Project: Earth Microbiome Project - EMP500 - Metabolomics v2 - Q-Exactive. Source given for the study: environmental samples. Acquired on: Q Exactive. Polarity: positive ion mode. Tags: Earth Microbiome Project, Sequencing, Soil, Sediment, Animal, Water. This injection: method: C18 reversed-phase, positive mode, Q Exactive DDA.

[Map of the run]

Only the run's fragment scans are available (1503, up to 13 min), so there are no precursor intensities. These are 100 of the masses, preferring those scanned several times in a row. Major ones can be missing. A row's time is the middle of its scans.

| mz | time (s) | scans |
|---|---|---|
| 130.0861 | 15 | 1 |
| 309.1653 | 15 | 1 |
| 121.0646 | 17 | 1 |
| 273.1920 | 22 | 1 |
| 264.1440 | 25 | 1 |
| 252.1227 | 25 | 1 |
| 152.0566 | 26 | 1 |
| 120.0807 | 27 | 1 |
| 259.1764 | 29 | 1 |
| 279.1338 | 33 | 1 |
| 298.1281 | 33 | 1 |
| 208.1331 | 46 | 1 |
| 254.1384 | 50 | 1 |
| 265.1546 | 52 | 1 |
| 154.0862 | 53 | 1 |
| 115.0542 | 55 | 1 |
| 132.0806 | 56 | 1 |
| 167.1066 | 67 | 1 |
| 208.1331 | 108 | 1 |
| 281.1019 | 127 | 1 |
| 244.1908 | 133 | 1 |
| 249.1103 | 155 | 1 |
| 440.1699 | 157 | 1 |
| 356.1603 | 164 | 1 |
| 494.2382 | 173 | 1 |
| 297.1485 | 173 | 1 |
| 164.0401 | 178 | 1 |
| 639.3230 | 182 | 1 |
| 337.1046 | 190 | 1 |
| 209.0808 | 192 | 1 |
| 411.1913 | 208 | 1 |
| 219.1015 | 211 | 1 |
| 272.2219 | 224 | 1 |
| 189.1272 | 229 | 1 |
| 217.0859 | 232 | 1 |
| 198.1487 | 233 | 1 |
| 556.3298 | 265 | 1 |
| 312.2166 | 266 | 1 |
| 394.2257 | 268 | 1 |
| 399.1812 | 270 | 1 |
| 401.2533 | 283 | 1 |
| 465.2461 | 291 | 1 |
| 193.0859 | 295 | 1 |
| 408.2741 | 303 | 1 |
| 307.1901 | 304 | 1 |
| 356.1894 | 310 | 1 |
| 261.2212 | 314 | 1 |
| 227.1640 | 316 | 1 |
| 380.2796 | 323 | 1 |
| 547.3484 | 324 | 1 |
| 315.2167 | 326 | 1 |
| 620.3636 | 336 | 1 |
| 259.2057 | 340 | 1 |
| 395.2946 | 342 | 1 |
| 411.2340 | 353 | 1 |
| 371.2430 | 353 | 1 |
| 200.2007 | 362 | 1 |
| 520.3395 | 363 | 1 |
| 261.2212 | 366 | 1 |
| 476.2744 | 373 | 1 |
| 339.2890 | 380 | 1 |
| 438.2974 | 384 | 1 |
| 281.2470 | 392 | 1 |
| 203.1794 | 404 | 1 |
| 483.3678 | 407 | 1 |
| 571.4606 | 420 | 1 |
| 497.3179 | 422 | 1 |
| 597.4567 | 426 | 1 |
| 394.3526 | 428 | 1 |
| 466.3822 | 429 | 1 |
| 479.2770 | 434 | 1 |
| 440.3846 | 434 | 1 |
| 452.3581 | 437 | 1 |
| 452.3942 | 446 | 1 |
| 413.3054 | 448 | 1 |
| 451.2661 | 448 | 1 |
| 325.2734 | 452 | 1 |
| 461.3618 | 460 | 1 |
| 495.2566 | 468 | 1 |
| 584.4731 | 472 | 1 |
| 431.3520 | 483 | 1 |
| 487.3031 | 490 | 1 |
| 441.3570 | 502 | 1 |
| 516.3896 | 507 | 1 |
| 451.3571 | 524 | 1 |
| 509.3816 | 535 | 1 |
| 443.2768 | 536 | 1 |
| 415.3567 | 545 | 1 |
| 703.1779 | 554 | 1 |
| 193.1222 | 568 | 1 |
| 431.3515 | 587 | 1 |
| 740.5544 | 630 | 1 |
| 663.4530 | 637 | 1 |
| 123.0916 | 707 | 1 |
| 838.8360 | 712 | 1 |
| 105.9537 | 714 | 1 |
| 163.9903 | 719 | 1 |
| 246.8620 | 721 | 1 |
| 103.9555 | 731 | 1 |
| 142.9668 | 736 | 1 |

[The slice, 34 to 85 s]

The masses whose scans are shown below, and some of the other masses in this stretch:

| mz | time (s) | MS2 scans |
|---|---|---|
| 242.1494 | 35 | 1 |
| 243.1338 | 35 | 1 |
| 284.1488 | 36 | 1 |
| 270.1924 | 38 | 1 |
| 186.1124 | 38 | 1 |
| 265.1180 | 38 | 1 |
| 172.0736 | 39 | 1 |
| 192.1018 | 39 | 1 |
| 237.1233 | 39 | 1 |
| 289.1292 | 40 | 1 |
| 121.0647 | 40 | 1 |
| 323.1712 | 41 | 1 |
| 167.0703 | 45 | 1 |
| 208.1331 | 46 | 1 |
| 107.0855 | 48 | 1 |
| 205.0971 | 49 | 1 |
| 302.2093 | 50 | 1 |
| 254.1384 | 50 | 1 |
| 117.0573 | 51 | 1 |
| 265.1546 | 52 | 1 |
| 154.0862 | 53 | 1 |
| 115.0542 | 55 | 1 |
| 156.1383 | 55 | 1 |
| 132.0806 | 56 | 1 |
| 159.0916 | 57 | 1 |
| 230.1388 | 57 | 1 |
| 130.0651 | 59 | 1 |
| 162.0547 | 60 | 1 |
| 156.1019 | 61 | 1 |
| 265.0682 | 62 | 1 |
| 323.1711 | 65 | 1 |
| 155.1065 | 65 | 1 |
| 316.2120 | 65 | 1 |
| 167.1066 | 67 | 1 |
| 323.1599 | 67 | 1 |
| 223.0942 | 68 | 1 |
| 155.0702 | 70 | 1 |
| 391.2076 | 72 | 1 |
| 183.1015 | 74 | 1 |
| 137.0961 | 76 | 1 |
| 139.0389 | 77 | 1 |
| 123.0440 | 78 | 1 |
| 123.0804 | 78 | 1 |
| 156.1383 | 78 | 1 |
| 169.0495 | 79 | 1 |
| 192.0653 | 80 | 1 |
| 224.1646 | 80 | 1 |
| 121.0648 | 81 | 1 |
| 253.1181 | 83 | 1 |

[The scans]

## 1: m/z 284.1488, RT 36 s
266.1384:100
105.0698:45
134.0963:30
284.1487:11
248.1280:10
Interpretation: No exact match. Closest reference: a known compound, OCC(O)C(O)C(O)CNCCc1ccccc1 ([M+H]+ 256.1543), shifted by +27.9949 (+CO). So [M+H]+ of C14H21NO5.
Peak assignments: 105.0698 = C8H9+ | 134.0963 = C9H12N+ | 248.1280 = C14H18NO3+ | 266.1384 = C14H20NO4+ | 284.1487 = C14H22NO5+ precursor

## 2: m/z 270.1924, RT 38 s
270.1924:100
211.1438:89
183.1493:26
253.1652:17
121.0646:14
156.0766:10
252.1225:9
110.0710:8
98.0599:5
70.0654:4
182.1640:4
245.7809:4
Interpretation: Likely formula C12H23N5O2 ([M+H]+, ion C12H24N5O2+). Likely class: Carboxylic acids and derivatives.
Possible structures for C12H23N5O2 [M+H]+ (probability): cyclo(L-Leu-Arg), CC(C)CC1NC(=O)C(CCCNC(=N)N)NC1=O, p=39% | CCC(C)C1NC(=O)C(CCCNC(=N)N)NC1=O (in silico), p=4% | none of these, p=57%
Peak assignments: 70.0654 = C4H8N+ | 98.0599 = C5H8NO+ | 110.0710 = C5H8N3+ | 121.0646 = C8H9O+ | 156.0766 = C6H10N3O2+ | 183.1493 = C10H19N2O+ | 211.1438 = C11H19N2O2+ | 253.1652 = C12H21N4O2+ | 270.1924 = C12H24N5O2+ precursor

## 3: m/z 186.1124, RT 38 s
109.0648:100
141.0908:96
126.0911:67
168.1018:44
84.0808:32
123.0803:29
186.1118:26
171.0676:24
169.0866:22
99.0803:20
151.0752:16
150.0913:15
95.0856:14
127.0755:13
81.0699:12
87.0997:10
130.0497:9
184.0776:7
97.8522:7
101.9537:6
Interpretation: The ion is C9H16NO3+.
Peak assignments: 81.0699 = C6H9+ | 84.0808 = C5H10N+ | 95.0856 = C7H11+ | 99.0803 = C6H11O+ | 109.0648 = C7H9O+ | 123.0803 = C8H11O+ | 126.0911 = C7H12NO+ | 127.0755 = C7H11O2+ | 130.0497 = C5H8NO3+ | 141.0908 = C8H13O2+ | 150.0913 = C9H12NO+ | 151.0752 = C9H11O2+ | 168.1018 = C9H14NO2+ | 169.0866 = C9H13O3+ | 186.1118 = C9H16NO3+ precursor

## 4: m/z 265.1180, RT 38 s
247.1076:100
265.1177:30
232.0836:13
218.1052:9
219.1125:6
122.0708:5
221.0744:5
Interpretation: The ion is C13H17N2O4+.
Possible structures for C13H16N2O4 [M+H]+ (probability): COc1cc2c(cc1O)NC(O)C1CCCN1C2=O, p=26% | Cc1c(CO)c2c(n1C)C(=O)C=C(NCCO)C2=O, p=5% | none of these, p=69%
Peak assignments: 219.1125 = C12H15N2O2+ | 232.0836 = C12H12N2O3+• | 247.1076 = C13H15N2O3+ | 265.1177 = C13H17N2O4+ precursor

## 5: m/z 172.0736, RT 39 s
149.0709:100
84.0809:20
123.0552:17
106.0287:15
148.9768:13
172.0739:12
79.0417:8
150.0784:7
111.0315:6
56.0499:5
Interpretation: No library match. No confident formula. Low-mass fragments fit 84.0809 C5H10N+. Often a marker: 84.0809 (lysine or pipecolate immonium); isomers are possible.

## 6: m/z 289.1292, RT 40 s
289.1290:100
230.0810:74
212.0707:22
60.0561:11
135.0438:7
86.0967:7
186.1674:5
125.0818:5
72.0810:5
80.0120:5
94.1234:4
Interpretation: Tentative composition C14H17N4O3+.
Peak assignments: 72.0810 = C4H10N+ | 86.0967 = C5H12N+ | 125.0818 = C5H9N4+ | 135.0438 = C8H7O2+ | 212.0707 = C13H10NO2+ | 230.0810 = C13H12NO3+ | 289.1290 = C14H17N4O3+ precursor

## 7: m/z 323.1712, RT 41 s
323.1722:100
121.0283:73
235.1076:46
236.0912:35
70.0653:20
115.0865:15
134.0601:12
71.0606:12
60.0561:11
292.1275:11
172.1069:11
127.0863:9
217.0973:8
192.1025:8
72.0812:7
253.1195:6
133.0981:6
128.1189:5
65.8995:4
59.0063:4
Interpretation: Likely formula C15H22N4O4 ([M+H]+, ion C15H23N4O4+).
Peak assignments: 70.0653 = C4H8N+ | 71.0606 = C3H7N2+ | 72.0812 = C4H10N+ | 115.0865 = C5H11N2O+ | 121.0283 = C7H5O2+ | 127.0863 = C6H11N2O+ | 128.1189 = C6H14N3+ | 134.0601 = C8H8NO+ | 192.1025 = C11H14NO2+ | 217.0973 = C12H13N2O2+ | 235.1076 = C12H15N2O3+ | 236.0912 = C12H14NO4+ | 323.1722 = C15H23N4O4+ precursor

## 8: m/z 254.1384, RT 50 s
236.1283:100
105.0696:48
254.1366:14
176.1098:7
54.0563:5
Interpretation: Likely formula C13H19NO4 ([M+H]+, ion C13H20NO4+). Likely class: Benzene and substituted derivatives.
Peak assignments: 105.0696 = C8H9+ | 236.1283 = C13H18NO3+ | 254.1366 = C13H20NO4+ precursor

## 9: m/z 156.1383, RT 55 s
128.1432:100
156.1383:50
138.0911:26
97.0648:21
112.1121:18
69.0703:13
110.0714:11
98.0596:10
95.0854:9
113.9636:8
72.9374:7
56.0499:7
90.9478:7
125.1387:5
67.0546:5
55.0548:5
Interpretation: The ion is C9H18NO+.
Peak assignments: 55.0548 = C4H7+ | 56.0499 = C3H6N+ | 67.0546 = C5H7+ | 69.0703 = C5H9+ | 95.0854 = C7H11+ | 97.0648 = C6H9O+ | 98.0596 = C5H8NO+ | 112.1121 = C7H14N+ | 128.1432 = C8H18N+ | 156.1383 = C9H18NO+ precursor

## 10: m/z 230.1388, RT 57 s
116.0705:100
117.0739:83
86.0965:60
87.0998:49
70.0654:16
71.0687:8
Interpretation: The ion is C11H20NO4+. Likely class: Carboxylic acids and derivatives.
Peak assignments: 70.0654 = C4H8N+ | 86.0965 = C5H12N+ | 116.0705 = C5H10NO2+

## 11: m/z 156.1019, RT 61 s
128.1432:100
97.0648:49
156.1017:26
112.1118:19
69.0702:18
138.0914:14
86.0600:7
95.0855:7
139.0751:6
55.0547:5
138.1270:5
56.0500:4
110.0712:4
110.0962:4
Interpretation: Likely formula C8H13NO2 ([M+H]+, ion C8H14NO2+).

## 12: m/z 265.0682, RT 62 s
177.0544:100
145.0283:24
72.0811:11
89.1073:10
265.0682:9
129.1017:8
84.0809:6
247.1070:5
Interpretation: Likely formula C11H14O6 ([M+Na]+, ion C11H14NaO6+). Likely class: Organooxygen compounds. Another ion of the same compound would help confirm this.
Peak assignments: 145.0283 = C9H5O2+ | 177.0544 = C10H9O3+ | 265.0682 = C11H14NaO6+ precursor

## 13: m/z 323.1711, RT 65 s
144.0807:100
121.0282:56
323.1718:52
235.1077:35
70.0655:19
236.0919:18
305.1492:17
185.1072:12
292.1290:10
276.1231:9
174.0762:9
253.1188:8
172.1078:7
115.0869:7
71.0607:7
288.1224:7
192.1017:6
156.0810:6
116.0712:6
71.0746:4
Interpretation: Likely formula C15H22N4O4 ([M+H]+, ion C15H23N4O4+). This scan alone may not settle the call.
Peak assignments: 70.0655 = C4H8N+ | 71.0607 = C3H7N2+ | 115.0869 = C5H11N2O+ | 116.0712 = C5H10NO2+ | 121.0282 = C7H5O2+ | 144.0807 = C10H10N+ | 156.0810 = C11H10N+ | 172.1078 = C7H14N3O2+ | 174.0762 = C7H12NO4+ | 185.1072 = C12H13N2+ | 192.1017 = C11H14NO2+ | 235.1077 = C12H15N2O3+ | 236.0919 = C12H14NO4+ | 253.1188 = C12H17N2O4+ | 292.1290 = C14H18N3O4+ | 323.1718 = C15H23N4O4+ precursor

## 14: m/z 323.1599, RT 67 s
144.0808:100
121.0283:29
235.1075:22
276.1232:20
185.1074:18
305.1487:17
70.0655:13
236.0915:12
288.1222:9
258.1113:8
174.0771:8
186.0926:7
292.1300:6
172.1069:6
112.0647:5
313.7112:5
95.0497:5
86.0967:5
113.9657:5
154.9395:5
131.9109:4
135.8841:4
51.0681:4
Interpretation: Likely formula C16H22N2O5 ([M+H]+, ion C16H23N2O5+).
Possible structures for C16H22N2O5 [M+H]+ (probability): OCC1OC(O)C(NCCc2c[nH]c3ccccc23)C(O)C1O (in silico), p=7% | NCCc1cn(C2OC(CO)C(O)C(O)C2O)c2ccccc12, p=6% | OCC1OC(NCCc2c[nH]c3ccccc23)C(O)C(O)C1O (in silico), p=3% | none of these, p=84%
Peak assignments: 70.0655 = C4H8N+ | 86.0967 = C5H12N+ | 95.0497 = C6H7O+ | 121.0283 = C7H5O2+ | 144.0808 = C10H10N+ | 185.1074 = C12H13N2+ | 235.1075 = C12H15N2O3+ | 236.0915 = C12H14NO4+ | 276.1232 = C15H18NO4+ | 288.1222 = C16H18NO4+ | 305.1487 = C16H21N2O4+

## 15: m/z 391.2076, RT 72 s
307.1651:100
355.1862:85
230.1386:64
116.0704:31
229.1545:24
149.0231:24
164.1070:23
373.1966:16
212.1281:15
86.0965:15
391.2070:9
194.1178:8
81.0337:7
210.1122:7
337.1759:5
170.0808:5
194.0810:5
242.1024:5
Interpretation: Likely formula C17H30N2O8 ([M+H]+, ion C17H31N2O8+). Likely class: Carboxylic acids and derivatives.
Possible structures for C17H30N2O8 [M+H]+ (probability): CC(C)CC(NCC(=O)C(O)C(O)C(O)CO)C(=O)N1CCCC1C(=O)O (in silico), p=15% | none of these, p=85%
Peak assignments: 81.0337 = C5H5O+ | 86.0965 = C5H12N+ | 116.0704 = C5H10NO2+ | 149.0231 = C8H5O3+ | 164.1070 = C10H14NO+ | 170.0808 = C8H12NO3+ | 194.0810 = C10H12NO3+ | 194.1178 = C11H16NO2+ | 210.1122 = C11H16NO3+ | 212.1281 = C11H18NO3+ | 229.1545 = C11H21N2O3+ | 230.1386 = C11H20NO4+ | 242.1024 = C11H16NO5+ | 307.1651 = C16H23N2O4+ | 337.1759 = C17H25N2O5+ | 355.1862 = C17H27N2O6+ | 373.1966 = C17H29N2O7+ | 391.2070 = C17H31N2O8+ precursor

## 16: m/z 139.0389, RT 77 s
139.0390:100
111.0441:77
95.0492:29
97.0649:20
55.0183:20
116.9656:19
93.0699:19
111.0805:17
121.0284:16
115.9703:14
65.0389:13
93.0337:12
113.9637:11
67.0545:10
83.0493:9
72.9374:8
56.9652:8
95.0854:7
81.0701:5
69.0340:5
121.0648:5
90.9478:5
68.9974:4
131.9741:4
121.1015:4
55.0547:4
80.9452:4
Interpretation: The ion is C7H7O3+.
Peak assignments: 55.0183 = C3H3O+ | 55.0547 = C4H7+ | 65.0389 = C5H5+ | 67.0545 = C5H7+ | 68.9974 = C3HO2+ | 69.0340 = C4H5O+ | 83.0493 = C5H7O+ | 93.0337 = C6H5O+ | 95.0492 = C6H7O+ | 111.0441 = C6H7O2+ | 121.0284 = C7H5O2+ | 139.0390 = C7H7O3+ precursor

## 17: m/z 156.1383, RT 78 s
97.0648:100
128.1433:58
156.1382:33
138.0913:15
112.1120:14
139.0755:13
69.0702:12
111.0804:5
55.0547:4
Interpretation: The ion is C9H18NO+.
Peak assignments: 55.0547 = C4H7+ | 69.0702 = C5H9+ | 97.0648 = C6H9O+ | 111.0804 = C7H11O+ | 112.1120 = C7H14N+ | 128.1433 = C8H18N+ | 156.1382 = C9H18NO+ precursor

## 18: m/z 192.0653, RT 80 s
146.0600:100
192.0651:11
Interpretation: Likely formula C10H9NO3 ([M+H]+, ion C10H10NO3+).
Possible structures for C10H9NO3 [M+H]+ (probability): 5-hydroxyindole-3-acetic acid, O=C(O)Cc1c[nH]c2ccc(O)cc12, p=30% | none of these, p=70%
Peak assignments: 146.0600 = C9H8NO+ | 192.0651 = C10H10NO3+ precursor

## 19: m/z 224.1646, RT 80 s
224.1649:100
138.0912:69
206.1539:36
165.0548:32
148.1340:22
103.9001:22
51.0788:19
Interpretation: The ion is C13H22NO2+.
Possible structures for C13H21NO2 [M+H]+ (probability): C=CCC1CC2(C)OCC(C(C)C)N2C1=O, p=11% | none of these, p=89%
Peak assignments: 138.0912 = C8H12NO+ | 148.1340 = C7H18NO2+ | 206.1539 = C13H20NO+ | 224.1649 = C13H22NO2+ precursor

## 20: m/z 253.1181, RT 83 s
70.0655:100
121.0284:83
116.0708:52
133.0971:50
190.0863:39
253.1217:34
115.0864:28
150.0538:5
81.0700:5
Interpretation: The ion is C12H17N2O4+. Likely class: Carboxylic acids and derivatives.
Peak assignments: 70.0655 = C4H8N+ | 81.0700 = C6H9+ | 115.0864 = C5H11N2O+ | 116.0708 = C5H10NO2+ | 121.0284 = C7H5O2+ | 133.0971 = C5H13N2O2+ | 190.0863 = C11H12NO2+

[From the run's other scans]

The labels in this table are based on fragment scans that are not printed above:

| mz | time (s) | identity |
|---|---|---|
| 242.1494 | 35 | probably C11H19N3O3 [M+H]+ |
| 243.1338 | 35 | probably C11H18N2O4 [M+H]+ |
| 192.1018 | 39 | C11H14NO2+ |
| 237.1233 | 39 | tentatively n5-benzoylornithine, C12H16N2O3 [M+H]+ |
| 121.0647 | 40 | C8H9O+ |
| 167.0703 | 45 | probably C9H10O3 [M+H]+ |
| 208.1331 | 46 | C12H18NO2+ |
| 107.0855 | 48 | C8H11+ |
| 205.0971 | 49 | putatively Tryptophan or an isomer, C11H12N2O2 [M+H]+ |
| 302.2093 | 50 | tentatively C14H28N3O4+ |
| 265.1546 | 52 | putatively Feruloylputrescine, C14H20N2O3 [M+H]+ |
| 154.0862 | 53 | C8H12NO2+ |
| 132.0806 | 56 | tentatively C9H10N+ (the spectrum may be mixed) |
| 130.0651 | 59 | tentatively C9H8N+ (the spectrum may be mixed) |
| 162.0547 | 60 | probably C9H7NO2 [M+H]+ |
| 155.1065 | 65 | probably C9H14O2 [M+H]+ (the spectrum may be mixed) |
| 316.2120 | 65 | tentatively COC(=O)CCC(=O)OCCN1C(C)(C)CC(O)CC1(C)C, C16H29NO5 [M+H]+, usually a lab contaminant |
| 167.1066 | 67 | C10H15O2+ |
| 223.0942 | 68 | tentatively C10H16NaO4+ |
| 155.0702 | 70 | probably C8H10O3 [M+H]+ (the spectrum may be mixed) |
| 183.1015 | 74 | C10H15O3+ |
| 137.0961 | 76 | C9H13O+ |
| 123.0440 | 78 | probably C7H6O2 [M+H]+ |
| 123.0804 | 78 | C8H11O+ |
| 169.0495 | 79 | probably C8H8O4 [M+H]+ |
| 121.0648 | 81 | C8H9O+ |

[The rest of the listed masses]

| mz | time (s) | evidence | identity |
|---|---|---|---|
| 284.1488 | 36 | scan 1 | probably C14H21NO5 [M+H]+ |
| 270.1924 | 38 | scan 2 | probably C12H23N5O2 [M+H]+ |
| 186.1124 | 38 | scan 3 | C9H16NO3+ |
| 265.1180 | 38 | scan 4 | C13H17N2O4+ |
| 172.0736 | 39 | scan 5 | unknown |
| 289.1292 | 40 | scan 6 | tentatively C14H17N4O3+ |
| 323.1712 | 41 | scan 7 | probably C15H22N4O4 [M+H]+ |
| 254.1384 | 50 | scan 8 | probably C13H19NO4 [M+H]+ |
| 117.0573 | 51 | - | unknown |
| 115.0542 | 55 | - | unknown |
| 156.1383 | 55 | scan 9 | C9H18NO+ |
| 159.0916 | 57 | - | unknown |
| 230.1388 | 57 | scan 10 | C11H20NO4+ |
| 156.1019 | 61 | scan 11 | probably C8H13NO2 [M+H]+ |
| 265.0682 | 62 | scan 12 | probably C11H14O6 [M+Na]+ |
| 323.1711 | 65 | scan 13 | probably C15H22N4O4 [M+H]+ |
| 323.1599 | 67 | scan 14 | probably C16H22N2O5 [M+H]+ |
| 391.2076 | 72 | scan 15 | probably C17H30N2O8 [M+H]+ |
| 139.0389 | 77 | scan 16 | C7H7O3+ |
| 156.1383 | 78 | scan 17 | C9H18NO+ |
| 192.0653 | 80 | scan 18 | probably C10H9NO3 [M+H]+ |
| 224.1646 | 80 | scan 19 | C13H22NO2+ |
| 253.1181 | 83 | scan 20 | C12H17N2O4+ |